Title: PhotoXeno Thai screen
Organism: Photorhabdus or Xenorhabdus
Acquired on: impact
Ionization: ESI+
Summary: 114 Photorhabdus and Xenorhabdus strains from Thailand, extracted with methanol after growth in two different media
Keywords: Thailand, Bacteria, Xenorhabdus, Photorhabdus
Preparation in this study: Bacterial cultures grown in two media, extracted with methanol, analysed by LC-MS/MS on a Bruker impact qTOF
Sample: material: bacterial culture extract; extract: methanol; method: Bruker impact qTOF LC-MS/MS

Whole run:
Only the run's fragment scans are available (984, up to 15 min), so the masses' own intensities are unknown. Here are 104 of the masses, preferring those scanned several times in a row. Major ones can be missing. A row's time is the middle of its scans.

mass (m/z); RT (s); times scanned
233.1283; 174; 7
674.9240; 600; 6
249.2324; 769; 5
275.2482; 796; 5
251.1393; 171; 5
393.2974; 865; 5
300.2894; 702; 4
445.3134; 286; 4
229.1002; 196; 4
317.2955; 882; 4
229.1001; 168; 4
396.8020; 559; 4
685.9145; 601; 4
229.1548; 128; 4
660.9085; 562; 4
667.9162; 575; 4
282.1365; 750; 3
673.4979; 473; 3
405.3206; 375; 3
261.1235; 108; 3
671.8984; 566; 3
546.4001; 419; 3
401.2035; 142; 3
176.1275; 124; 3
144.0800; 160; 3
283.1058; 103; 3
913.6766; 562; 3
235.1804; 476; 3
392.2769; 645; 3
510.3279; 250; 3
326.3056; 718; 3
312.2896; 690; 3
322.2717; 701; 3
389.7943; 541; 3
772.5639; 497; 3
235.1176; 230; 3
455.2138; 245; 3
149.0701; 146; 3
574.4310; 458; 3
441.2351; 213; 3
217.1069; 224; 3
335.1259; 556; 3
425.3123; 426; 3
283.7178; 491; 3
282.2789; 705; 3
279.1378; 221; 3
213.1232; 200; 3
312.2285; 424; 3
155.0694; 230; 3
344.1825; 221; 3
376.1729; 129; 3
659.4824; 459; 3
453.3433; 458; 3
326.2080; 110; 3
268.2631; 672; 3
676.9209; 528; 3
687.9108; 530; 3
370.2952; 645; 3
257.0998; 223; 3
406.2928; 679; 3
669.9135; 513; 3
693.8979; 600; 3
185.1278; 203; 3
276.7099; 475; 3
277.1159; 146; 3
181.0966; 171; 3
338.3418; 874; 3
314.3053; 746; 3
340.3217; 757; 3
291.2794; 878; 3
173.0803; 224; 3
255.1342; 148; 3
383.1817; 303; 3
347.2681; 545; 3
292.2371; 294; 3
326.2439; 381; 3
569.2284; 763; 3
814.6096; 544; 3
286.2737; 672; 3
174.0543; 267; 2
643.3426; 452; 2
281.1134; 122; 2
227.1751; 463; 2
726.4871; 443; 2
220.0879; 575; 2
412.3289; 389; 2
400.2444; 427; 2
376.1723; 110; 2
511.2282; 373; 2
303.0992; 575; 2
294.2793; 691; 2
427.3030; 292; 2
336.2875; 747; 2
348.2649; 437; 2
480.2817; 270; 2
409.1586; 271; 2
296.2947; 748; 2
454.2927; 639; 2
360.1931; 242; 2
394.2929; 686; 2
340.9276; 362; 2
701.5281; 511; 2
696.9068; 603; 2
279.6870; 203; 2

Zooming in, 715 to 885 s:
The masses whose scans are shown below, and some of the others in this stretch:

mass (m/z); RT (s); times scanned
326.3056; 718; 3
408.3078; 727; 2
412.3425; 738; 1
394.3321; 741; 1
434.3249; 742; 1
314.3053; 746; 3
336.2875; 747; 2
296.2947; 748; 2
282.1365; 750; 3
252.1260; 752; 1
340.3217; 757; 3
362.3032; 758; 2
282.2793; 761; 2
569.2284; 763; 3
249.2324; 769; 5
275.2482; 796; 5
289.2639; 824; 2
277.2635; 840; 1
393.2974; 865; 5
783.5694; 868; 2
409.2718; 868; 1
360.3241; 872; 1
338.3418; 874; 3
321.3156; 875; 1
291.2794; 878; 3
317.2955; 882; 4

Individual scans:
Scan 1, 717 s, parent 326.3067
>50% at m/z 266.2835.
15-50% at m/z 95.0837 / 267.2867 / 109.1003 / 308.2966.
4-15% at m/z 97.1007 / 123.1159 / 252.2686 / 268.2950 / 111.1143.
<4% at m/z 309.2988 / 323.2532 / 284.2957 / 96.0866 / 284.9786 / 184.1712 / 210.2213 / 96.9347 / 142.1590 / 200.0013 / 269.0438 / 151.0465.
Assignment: Ion formula probably C20H40NO2+. This scan alone may not settle the call.
Peak formulas, by exact mass:
  95.0837 C7H11+
  97.1007 C7H13+
  109.1003 C8H13+
  111.1143 C8H15+
  123.1159 C9H15+
  252.2686 C17H34N+ (loss of C3H6O2)
  266.2835 C18H36N+ (loss of C2H4O2)
  308.2966 C20H38NO+ (loss of H2O)

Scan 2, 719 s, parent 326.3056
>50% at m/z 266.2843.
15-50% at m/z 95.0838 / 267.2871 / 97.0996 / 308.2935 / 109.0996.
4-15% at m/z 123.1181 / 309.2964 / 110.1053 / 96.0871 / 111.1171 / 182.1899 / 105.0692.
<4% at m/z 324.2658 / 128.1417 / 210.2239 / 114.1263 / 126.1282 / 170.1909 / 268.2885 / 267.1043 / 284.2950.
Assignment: Ion formula probably C20H40NO2+.
Peak formulas, by exact mass:
  95.0838 C7H11+
  97.0996 C7H13+
  105.0692 C8H9+
  109.0996 C8H13+
  111.1171 C8H15+
  182.1899 C12H24N+
  266.2843 C18H36N+ (loss of C2H4O2)
  308.2935 C20H38NO+ (loss of H2O)

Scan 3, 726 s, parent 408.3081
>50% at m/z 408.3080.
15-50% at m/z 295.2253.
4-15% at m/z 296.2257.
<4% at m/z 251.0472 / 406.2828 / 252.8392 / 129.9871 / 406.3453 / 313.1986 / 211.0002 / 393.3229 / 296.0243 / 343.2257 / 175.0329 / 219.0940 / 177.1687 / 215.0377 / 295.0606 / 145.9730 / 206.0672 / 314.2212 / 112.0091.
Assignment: Ion formula probably C22H43NNaO4+. Another ion of the same compound would help confirm this.

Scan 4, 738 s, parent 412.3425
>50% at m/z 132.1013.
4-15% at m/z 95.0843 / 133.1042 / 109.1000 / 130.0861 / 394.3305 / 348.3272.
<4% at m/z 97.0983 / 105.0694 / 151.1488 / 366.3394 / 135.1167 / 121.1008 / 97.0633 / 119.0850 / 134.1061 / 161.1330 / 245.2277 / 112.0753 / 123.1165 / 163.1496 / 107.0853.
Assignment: The ion is C24H46NO4+.
Peak formulas, by exact mass:
  95.0843 C7H11+
  109.1000 C8H13+
  130.0861 C6H12NO2+
  132.1013 C6H14NO2+
  348.3272 C23H42NO+ (loss of CH2O2 + H2O)
  394.3305 C24H44NO3+ (loss of H2O)

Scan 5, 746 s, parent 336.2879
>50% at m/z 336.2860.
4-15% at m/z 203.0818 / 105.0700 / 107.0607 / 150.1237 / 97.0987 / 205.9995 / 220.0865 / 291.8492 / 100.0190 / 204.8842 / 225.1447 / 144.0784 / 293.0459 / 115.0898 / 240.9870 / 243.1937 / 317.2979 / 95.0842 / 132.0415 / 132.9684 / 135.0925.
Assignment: Ion formula probably C19H39NNaO2+. Another ion of the same compound would help confirm this.

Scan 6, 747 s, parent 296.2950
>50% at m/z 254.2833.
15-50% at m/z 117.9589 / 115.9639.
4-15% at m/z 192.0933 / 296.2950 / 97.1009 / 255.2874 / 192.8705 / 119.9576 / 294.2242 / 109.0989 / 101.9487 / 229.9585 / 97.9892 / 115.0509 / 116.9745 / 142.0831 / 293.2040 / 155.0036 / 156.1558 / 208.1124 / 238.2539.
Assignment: Ion formula probably C19H38NO+. Another ion of the same compound would help confirm this.
Peak formulas, by exact mass:
  97.1009 C7H13+
  109.0989 C8H13+
  238.2539 C16H32N+ (loss of C3H6O)
  254.2833 C17H36N+ (loss of C2H2O)
  296.2950 C19H38NO+ precursor

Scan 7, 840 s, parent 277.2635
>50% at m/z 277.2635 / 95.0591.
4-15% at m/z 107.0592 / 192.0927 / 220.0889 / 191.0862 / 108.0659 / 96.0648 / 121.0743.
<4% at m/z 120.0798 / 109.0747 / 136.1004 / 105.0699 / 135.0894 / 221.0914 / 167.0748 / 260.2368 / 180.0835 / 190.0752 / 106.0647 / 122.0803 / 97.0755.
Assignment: Candidate ion formulas, none certain: C18H33N2+ 0.65. If right, neutral C18H32N2, [M+H]+. If C18H33N2+: assigned ions: 121.0743 C7H9N2+, 107.0592 C6H7N2+, 95.0591 C5H7N2+.

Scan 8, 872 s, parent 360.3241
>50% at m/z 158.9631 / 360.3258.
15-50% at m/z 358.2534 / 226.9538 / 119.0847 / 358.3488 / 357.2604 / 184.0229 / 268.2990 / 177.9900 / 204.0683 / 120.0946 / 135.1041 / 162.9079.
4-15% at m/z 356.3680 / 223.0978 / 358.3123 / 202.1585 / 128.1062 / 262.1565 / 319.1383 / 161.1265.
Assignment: The ion is C22H43NNaO+. Another ion of the same compound would help confirm this. Some main peaks are unassigned, so the spectrum may be mixed.

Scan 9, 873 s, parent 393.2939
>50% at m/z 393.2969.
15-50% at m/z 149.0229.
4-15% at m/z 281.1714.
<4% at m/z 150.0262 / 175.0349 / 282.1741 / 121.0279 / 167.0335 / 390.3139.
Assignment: Likely formula C22H42O4 ([M+Na]+, ion C22H42NaO4+).

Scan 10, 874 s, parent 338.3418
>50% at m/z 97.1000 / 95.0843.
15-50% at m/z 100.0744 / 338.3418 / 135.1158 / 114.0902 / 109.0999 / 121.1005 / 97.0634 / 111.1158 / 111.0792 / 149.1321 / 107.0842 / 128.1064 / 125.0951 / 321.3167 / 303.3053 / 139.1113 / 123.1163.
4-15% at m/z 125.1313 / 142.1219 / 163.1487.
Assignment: Tentative: FA 22:1 amide (C22H43NO, [M+H]+).
Peak formulas, by exact mass:
  95.0843 C7H11+
  97.1000 C7H13+
  100.0744 C5H10NO+
  107.0842 C8H11+
  109.0999 C8H13+
  111.1158 C8H15+
  114.0902 C6H12NO+
  121.1005 C9H13+
  123.1163 C9H15+
  125.0951 C8H13O+
  128.1064 C7H14NO+
  135.1158 C10H15+
  139.1113 C9H15O+
  142.1219 C8H16NO+
  149.1321 C11H17+
  163.1487 C12H19+
  303.3053 C22H39+ (loss of H2O + NH3)
  321.3167 C22H41O+ (loss of NH3)
  338.3418 C22H44NO+ precursor

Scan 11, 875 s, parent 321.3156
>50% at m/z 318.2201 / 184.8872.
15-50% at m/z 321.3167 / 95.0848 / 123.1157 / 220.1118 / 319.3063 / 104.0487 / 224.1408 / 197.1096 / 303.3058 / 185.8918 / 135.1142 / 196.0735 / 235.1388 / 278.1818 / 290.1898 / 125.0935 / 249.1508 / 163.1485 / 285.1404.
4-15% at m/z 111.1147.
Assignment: Comes out with scan 10, and together they fit one molecule, C22H43NO, as [M+H]+ there and [M+H-NH3]+ here. Going by this scan only: Neutral losses: H2O to 303.3058. By mass alone: 163.1485 C12H19+, 111.1147 C8H15+.

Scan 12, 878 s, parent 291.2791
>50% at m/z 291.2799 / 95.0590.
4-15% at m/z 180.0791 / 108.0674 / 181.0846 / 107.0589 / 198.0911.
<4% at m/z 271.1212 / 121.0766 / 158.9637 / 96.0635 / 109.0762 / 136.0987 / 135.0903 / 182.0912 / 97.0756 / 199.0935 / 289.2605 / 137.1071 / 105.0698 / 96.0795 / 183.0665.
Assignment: Candidate ion formulas, none certain: C19H35N2+ 0.57. If right, neutral C19H34N2, [M+H]+. If C19H35N2+: fragment formulas: 121.0766 C7H9N2+, 107.0589 C6H7N2+, 95.0590 C5H7N2+.

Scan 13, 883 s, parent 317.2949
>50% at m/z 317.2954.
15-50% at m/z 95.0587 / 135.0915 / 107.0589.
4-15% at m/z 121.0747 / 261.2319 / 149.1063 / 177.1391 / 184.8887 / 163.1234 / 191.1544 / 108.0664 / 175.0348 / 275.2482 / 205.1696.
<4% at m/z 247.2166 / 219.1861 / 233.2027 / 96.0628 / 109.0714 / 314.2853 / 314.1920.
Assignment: Neutral losses: C4H8 to 261.2319. Candidate ion formulas, none certain: C21H37N2+ 0.17.

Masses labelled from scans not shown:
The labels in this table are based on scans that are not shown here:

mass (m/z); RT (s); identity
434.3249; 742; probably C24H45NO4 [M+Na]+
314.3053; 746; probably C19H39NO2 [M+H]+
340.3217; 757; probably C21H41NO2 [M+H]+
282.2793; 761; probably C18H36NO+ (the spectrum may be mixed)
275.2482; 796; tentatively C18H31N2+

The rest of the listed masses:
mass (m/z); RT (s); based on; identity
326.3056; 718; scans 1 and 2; tentatively C20H40NO2+
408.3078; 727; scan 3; tentatively C22H43NNaO4+
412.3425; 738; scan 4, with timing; probably [M+H]+ of the molecule that gives 434.3249 (C24H45NO4)
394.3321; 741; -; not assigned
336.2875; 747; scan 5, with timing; probably [M+Na]+ of the molecule that gives 314.3053 (C19H39NO2)
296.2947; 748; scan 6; tentatively C19H38NO+
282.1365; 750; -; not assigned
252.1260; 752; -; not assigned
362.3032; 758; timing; probably [M+Na]+ of the molecule that gives 340.3217 (C21H41NO2)
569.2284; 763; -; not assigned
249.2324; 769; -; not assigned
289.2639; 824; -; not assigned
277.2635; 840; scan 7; not assigned
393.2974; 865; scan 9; probably C22H42O4 [M+Na]+
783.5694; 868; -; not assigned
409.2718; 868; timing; probably [M+K]+ of the molecule that gives 393.2974 (C22H42O4)
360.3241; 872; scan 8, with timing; probably [M+Na]+ of the molecule that gives 338.3418 (tentatively FA 22:1 amide or an isomer), usually a lab contaminant
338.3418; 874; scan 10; tentatively FA 22:1 amide or an isomer, C22H43NO [M+H]+, usually a lab contaminant
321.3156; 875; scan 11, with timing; probably [M+H-NH3]+ of the molecule that gives 338.3418 (tentatively FA 22:1 amide or an isomer), usually a lab contaminant
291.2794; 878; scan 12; not assigned
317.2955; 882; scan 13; not assigned

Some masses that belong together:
- At 742 s, 2 masses probably come from one molecule, C24H45NO4: 434.3249 [M+Na]+ and 412.3425 [M+H]+.
- At 746 s, 2 masses probably come from one molecule, C19H39NO2: 314.3053 [M+H]+ and 336.2875 [M+Na]+.
- At 757 s, 2 masses probably come from one molecule, C21H41NO2: 340.3217 [M+H]+ and 362.3032 [M+Na]+.
- At 865 s, 2 masses probably come from one molecule, C22H42O4: 393.2974 [M+Na]+ and 409.2718 [M+K]+.
- At 874 s, 3 masses probably come from one molecule, tentatively FA 22:1 amide or an isomer (C22H43NO), usually a lab contaminant: 338.3418 [M+H]+, 360.3241 [M+Na]+ and 321.3156 [M+H-NH3]+.